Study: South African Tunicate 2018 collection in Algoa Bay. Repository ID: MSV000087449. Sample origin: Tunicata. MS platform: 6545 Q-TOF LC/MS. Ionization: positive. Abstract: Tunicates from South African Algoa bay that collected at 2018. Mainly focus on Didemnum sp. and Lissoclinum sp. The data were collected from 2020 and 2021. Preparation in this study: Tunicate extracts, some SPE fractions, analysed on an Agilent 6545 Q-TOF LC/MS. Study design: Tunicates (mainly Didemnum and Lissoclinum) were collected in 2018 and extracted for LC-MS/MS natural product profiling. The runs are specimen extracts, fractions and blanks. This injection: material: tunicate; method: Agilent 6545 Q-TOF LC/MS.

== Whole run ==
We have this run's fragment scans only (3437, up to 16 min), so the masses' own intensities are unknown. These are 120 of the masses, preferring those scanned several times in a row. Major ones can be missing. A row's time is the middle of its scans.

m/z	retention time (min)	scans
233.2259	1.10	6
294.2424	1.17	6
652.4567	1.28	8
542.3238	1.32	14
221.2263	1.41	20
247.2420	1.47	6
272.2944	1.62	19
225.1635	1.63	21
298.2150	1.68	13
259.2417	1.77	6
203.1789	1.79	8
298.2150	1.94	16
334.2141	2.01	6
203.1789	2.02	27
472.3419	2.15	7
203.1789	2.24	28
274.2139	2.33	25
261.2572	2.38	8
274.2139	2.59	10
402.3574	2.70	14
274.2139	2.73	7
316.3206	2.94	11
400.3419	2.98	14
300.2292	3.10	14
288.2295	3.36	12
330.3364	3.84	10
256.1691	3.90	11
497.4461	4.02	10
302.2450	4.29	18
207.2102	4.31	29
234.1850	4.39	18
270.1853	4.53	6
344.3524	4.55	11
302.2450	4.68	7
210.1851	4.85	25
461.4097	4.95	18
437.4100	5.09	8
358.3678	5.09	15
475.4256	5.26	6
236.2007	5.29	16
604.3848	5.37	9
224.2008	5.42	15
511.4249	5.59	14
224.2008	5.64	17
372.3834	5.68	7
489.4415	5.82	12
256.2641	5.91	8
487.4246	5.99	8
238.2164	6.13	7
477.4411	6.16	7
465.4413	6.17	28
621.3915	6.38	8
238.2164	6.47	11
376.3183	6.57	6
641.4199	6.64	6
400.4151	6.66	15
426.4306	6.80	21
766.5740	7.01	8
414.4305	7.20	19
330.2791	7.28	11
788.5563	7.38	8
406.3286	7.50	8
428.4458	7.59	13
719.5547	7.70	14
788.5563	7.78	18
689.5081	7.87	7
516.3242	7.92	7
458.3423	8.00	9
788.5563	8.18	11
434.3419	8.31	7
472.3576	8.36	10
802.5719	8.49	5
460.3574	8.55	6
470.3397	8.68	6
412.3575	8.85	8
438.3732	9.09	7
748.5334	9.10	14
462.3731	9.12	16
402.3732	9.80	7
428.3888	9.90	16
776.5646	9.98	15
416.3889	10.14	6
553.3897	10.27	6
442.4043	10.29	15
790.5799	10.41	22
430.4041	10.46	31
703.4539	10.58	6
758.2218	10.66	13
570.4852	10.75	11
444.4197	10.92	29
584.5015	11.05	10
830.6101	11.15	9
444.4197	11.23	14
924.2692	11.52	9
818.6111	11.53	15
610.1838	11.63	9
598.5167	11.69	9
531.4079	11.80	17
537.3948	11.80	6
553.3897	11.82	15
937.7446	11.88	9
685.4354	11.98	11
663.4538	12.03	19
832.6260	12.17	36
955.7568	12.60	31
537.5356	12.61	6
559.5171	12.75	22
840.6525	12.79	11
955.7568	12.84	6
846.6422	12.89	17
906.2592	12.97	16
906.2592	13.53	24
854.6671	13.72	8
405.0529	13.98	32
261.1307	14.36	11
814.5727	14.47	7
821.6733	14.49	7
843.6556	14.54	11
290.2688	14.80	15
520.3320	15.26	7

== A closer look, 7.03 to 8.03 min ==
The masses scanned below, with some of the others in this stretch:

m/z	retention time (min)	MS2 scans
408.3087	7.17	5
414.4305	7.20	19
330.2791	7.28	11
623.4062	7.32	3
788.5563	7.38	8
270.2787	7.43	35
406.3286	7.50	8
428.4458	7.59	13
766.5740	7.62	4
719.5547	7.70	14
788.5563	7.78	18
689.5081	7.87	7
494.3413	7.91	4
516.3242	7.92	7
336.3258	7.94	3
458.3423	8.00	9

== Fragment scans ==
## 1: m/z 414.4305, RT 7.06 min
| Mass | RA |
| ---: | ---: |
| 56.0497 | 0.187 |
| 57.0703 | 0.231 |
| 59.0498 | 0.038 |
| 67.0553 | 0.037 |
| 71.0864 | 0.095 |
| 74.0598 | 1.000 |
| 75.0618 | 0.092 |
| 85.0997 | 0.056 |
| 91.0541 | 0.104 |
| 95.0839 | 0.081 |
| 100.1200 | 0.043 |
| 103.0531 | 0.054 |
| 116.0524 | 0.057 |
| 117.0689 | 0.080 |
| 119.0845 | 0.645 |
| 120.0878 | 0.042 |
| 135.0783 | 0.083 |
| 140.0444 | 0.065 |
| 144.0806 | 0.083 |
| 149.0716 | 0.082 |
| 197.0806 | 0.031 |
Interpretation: Ion formula probably C26H56NO2+. This scan alone may not settle the call.
Fragment ions:
  74.0598 C3H8NO+
  71.0864 C5H11+
  57.0703 C4H9+
  56.0497 C3H6N+

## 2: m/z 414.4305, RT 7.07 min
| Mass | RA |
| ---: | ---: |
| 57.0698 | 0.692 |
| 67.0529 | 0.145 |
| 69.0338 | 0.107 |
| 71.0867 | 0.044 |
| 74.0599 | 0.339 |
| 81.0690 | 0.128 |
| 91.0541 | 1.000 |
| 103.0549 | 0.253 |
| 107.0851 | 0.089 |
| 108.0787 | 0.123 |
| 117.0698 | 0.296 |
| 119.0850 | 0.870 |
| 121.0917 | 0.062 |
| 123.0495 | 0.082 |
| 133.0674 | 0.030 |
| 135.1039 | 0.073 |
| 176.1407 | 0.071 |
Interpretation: Ion formula probably C26H56NO2+. This scan alone may not settle the call.

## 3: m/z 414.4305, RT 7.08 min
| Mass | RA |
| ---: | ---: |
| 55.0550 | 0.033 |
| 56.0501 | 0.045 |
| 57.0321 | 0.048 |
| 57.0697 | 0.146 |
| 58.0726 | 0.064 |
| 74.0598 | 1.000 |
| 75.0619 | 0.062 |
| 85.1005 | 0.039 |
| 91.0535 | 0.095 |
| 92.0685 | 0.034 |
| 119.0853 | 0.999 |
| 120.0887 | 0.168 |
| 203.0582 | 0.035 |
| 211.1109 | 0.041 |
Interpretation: Ion formula probably C26H56NO2+.

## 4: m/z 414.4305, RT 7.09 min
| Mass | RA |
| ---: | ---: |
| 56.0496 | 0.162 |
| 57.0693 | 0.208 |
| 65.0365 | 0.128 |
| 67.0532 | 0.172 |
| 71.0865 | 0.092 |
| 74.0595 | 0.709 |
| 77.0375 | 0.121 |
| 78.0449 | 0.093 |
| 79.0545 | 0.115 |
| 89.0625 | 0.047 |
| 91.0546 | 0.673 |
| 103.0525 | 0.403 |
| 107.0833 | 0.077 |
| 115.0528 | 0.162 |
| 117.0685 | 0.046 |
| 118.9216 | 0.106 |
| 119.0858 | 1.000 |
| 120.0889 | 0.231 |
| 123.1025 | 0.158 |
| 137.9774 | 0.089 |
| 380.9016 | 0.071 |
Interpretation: Ion formula probably C26H56NO2+. This scan alone may not settle the call.

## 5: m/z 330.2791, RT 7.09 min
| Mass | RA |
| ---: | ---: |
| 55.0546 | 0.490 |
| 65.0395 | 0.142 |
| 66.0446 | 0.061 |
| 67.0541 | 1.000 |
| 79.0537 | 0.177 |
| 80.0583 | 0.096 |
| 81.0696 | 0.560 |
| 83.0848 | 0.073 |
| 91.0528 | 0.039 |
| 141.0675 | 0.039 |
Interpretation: Ion formula probably C22H36NO+. This scan alone may not settle the call.
Fragment ions:
  83.0848 C6H11+
  81.0696 C6H9+
  79.0537 C6H7+
  67.0541 C5H7+
  65.0395 C5H5+
  55.0546 C4H7+

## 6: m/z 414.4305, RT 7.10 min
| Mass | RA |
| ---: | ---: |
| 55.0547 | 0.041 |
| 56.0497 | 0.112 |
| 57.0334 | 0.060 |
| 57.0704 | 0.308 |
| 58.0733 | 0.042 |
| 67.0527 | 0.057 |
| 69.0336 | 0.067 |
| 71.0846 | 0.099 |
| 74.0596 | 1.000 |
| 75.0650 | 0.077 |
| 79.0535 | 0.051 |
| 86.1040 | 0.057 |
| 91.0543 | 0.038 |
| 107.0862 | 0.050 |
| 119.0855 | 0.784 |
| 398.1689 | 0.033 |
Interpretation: Ion formula probably C26H56NO2+.
Fragment ions:
  107.0862 C8H11+
  79.0535 C6H7+
  74.0596 C3H8NO+
  71.0846 C5H11+
  69.0336 C4H5O+
  57.0704 C4H9+
  57.0334 C3H5O+
  56.0497 C3H6N+
  55.0547 C4H7+

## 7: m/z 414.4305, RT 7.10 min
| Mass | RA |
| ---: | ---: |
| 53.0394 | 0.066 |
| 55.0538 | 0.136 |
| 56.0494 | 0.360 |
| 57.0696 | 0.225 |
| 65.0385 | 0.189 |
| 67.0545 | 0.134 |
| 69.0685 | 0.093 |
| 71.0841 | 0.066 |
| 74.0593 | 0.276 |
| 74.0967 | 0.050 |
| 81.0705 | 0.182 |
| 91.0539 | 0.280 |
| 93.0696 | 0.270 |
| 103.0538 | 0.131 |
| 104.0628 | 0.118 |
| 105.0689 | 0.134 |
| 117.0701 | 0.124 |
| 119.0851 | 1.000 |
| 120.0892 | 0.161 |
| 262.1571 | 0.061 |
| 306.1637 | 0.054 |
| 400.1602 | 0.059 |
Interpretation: Ion formula probably C26H56NO2+. This scan alone may not settle the call.

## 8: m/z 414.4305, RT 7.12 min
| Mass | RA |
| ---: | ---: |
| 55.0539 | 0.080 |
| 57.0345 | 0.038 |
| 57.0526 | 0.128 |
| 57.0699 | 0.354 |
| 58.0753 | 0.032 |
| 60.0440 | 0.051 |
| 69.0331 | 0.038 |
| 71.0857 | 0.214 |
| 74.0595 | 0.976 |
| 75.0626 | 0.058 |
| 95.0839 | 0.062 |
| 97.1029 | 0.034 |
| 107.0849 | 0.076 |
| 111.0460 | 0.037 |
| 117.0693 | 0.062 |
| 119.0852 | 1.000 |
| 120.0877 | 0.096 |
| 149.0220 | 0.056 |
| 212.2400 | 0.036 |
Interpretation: Ion formula probably C26H56NO2+.
Fragment ions:
  107.0849 C8H11+
  74.0595 C3H8NO+
  71.0857 C5H11+
  60.0440 C2H6NO+
  57.0699 C4H9+
  55.0539 C4H7+

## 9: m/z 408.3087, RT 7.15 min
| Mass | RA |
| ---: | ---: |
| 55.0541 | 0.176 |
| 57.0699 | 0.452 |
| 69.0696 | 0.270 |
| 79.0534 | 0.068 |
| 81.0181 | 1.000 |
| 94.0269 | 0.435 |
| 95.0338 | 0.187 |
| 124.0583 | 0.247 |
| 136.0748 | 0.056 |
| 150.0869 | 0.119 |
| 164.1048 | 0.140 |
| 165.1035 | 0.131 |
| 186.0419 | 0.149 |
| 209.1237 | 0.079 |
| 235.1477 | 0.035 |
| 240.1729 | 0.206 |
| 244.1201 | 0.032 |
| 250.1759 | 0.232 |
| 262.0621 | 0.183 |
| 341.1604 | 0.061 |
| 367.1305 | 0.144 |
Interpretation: Low-mass fragments fit 79.0534 C6H7+, 69.0696 C5H9+, 57.0699 C4H9+, 55.0541 C4H7+. Ranked ion formulas (unconfirmed): C24H42NO4+, score 0.22.

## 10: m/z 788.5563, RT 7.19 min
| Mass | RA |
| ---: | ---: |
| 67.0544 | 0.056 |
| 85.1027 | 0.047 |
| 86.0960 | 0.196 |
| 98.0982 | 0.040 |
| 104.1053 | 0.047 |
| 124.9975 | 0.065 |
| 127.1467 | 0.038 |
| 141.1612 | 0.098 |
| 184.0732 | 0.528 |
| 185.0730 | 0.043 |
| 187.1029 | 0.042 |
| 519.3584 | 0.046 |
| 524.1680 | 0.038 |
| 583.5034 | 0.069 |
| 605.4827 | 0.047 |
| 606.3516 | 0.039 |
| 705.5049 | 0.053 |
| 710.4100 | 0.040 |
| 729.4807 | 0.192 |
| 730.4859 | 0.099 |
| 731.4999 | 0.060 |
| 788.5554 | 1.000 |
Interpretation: Ion formula probably C44H80NNaO7P+. Class: Glycerophospholipids.
Fragment ions:
  788.5554 C44H80NNaO7P+ (precursor)
  731.4999 C41H73NaO7P+
  729.4807 C41H71NaO7P+
  606.3516 C31H54NNaO7P+
  583.5034 C37H68NaO3+
  86.0960 C5H12N+
  67.0544 C5H7+

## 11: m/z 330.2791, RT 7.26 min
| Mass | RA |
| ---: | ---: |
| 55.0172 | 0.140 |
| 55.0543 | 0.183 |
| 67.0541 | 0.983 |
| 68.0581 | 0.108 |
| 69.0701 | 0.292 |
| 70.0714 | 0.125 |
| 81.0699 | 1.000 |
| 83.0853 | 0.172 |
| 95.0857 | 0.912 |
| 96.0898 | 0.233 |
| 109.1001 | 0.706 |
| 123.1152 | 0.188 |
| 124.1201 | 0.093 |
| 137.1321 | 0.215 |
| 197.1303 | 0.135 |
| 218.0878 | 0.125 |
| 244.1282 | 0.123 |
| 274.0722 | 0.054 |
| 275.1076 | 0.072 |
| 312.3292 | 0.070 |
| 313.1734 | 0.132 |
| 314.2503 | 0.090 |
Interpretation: Ion formula probably C22H36NO+.
Fragment ions:
  137.1321 C10H17+
  95.0857 C7H11+
  83.0853 C6H11+
  81.0699 C6H9+
  69.0701 C5H9+
  67.0541 C5H7+
  55.0543 C4H7+
  55.0172 C3H3O+

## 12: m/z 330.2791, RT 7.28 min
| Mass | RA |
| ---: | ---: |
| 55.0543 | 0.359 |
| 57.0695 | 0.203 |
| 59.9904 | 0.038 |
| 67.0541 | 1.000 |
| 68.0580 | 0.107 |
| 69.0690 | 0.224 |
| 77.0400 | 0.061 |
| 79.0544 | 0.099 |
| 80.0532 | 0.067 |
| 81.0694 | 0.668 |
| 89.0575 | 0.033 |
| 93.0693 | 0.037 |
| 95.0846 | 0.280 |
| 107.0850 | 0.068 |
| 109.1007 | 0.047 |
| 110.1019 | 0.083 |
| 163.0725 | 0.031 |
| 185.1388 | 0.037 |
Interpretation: The ion is C22H36NO+.
Fragment ions:
  109.1007 C8H13+
  107.0850 C8H11+
  95.0846 C7H11+
  81.0694 C6H9+
  79.0544 C6H7+
  69.0690 C5H9+
  67.0541 C5H7+
  57.0695 C4H9+
  55.0543 C4H7+

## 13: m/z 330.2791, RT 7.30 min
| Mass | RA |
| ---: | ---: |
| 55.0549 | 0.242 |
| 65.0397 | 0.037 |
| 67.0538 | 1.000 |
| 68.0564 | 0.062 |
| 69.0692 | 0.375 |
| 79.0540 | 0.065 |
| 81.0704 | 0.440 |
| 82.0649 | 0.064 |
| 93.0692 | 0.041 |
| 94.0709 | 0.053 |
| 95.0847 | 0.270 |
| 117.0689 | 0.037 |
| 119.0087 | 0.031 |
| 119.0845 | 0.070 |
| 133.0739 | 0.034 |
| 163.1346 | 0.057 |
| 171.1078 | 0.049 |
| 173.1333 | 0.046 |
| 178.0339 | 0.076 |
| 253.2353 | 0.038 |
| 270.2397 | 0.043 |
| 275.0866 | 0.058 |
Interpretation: The ion is C22H36NO+.
Fragment ions:
  173.1333 C13H17+
  119.0845 C9H11+
  95.0847 C7H11+
  93.0692 C7H9+
  82.0649 C5H8N+
  81.0704 C6H9+
  79.0540 C6H7+
  69.0692 C5H9+
  67.0538 C5H7+
  55.0549 C4H7+

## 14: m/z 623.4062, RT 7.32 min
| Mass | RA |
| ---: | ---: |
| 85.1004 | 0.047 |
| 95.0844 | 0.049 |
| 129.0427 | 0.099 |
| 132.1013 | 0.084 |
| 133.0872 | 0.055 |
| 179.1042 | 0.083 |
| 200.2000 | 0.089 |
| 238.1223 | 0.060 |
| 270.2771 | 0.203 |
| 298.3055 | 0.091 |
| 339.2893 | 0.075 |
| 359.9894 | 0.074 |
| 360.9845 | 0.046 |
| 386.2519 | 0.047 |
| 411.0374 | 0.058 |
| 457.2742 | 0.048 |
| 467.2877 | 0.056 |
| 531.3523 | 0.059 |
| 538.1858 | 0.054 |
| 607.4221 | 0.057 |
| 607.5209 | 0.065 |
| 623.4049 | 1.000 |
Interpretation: Low-mass fragments fit 85.1004 C6H13+.

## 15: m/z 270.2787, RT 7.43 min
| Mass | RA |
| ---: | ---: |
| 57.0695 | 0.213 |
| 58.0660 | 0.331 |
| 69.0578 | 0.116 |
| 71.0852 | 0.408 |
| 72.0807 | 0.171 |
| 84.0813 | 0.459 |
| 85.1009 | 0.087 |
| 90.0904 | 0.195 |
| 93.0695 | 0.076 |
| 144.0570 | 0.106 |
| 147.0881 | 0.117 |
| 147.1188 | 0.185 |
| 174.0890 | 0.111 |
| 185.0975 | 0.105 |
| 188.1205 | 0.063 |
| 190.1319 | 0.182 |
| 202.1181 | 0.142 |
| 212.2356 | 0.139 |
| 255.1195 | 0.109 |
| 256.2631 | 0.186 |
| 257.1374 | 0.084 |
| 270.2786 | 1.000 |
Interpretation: The ion is C17H36NO+.
Fragment ions:
  270.2786 C17H36NO+ (precursor)
  256.2631 C16H34NO+
  93.0695 C7H9+
  90.0904 C4H12NO+
  85.1009 C6H13+
  84.0813 C5H10N+
  72.0807 C4H10N+
  71.0852 C5H11+
  58.0660 C3H8N+
  57.0695 C4H9+

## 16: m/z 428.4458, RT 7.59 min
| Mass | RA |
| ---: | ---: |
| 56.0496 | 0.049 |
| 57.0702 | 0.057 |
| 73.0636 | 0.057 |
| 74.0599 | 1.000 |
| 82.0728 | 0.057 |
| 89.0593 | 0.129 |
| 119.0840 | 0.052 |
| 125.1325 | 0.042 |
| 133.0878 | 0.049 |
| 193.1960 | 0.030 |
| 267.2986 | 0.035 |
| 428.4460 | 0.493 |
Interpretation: Ion formula probably C27H58NO2+.
Fragment ions:
  428.4460 C27H58NO2+ (precursor)
  125.1325 C9H17+
  74.0599 C3H8NO+
  57.0702 C4H9+
  56.0496 C3H6N+

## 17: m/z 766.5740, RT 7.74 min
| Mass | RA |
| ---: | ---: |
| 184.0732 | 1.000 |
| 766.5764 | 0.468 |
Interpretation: Lipid: PC O-36:5 (C44H80NO7P, [M+H]+). Sum composition; the individual chains are not resolved.
Fragment ions:
  766.5764 C44H81NO7P+ (precursor)
  184.0732 C5H15NO4P+

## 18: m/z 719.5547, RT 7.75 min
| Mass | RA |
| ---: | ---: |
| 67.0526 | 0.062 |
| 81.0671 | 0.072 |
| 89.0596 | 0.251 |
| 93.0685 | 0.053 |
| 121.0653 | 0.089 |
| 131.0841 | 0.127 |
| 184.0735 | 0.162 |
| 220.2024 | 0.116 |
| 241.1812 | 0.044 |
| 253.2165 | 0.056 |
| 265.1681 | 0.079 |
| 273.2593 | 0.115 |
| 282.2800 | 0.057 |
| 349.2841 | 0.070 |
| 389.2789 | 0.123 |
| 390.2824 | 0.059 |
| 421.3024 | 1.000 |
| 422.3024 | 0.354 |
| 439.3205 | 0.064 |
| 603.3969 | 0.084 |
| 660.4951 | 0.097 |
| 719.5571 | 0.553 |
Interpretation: Low-mass fragments fit 121.0653 C8H9O+, 89.0596 C4H9O2+. Commonly read as 89.0596 (polyethylene glycol unit), though other structures fit.

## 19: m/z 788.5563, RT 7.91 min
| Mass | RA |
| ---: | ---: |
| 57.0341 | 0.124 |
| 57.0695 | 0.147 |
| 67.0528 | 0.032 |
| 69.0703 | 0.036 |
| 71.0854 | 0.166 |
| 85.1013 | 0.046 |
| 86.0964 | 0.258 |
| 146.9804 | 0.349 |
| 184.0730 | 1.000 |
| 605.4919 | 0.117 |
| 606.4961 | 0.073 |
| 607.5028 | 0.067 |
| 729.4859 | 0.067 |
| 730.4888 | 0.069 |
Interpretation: The ion is C44H80NNaO7P+. Class: Glycerophospholipids.
Fragment ions:
  729.4859 C41H71NaO7P+
  606.4961 C35H70NNaO3P+
  86.0964 C5H12N+
  85.1013 C6H13+
  71.0854 C5H11+
  57.0695 C4H9+
  57.0341 C3H5O+

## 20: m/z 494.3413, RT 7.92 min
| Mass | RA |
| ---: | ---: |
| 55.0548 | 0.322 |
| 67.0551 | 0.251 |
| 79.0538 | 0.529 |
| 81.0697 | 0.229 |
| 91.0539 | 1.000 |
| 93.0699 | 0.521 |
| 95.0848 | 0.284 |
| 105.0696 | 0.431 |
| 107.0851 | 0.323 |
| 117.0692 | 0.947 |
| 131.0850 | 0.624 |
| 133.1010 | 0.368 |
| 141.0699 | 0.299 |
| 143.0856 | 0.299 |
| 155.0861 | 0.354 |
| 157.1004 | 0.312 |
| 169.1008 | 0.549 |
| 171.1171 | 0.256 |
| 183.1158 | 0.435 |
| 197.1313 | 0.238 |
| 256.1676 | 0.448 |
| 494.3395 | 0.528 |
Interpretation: Low-mass fragments fit 171.1171 C13H15+, 169.1008 C13H13+, 157.1004 C12H13+, 155.0861 C12H11+, 143.0856 C11H11+, 141.0699 C11H9+, 133.1010 C10H13+, 131.0850 C10H11+, 117.0692 C9H9+, 107.0851 C8H11+, 105.0696 C8H9+, 95.0848 C7H11+, 93.0699 C7H9+, 91.0539 C7H7+, 81.0697 C6H9+, 79.0538 C6H7+, 55.0548 C4H7+. Commonly read as 91.0539 (benzyl or tropylium), though other structures fit. Ranked ion formulas (unconfirmed): C35H44NO+, score 0.41.

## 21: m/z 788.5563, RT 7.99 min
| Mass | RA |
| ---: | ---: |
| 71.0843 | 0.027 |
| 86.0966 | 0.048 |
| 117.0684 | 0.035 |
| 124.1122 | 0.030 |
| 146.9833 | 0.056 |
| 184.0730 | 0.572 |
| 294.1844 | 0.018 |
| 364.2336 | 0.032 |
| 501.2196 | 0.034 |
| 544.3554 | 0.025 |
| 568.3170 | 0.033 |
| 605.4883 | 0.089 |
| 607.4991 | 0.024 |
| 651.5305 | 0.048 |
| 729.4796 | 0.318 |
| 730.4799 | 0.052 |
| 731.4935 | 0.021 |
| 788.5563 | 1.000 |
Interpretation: Ion formula probably C44H80NNaO7P+. Class: Glycerophospholipids.
Fragment ions:
  788.5563 C44H80NNaO7P+ (precursor)
  730.4799 C40H70NNaO7P+
  729.4796 C41H71NaO7P+
  146.9833 C4H4O4P+
  124.1122 C8H14N+
  86.0966 C5H12N+

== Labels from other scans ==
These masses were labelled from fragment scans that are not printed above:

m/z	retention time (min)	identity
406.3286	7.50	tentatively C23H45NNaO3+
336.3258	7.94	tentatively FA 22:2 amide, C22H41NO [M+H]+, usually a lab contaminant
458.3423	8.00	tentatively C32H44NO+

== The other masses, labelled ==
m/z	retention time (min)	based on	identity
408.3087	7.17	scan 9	unknown
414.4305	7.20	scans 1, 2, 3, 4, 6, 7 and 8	tentatively C26H56NO2+
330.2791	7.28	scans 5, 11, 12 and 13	tentatively C22H36NO+
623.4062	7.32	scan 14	unknown
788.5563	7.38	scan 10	tentatively C44H80NNaO7P+
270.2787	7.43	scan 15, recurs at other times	C17H36NO+ (perhaps background, or a peak's tail)
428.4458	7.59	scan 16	tentatively C27H58NO2+
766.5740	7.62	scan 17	PC O-36:5, C44H80NO7P [M+H]+
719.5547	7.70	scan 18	unknown
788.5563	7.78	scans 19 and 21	C44H80NNaO7P+
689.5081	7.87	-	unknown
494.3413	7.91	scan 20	unknown
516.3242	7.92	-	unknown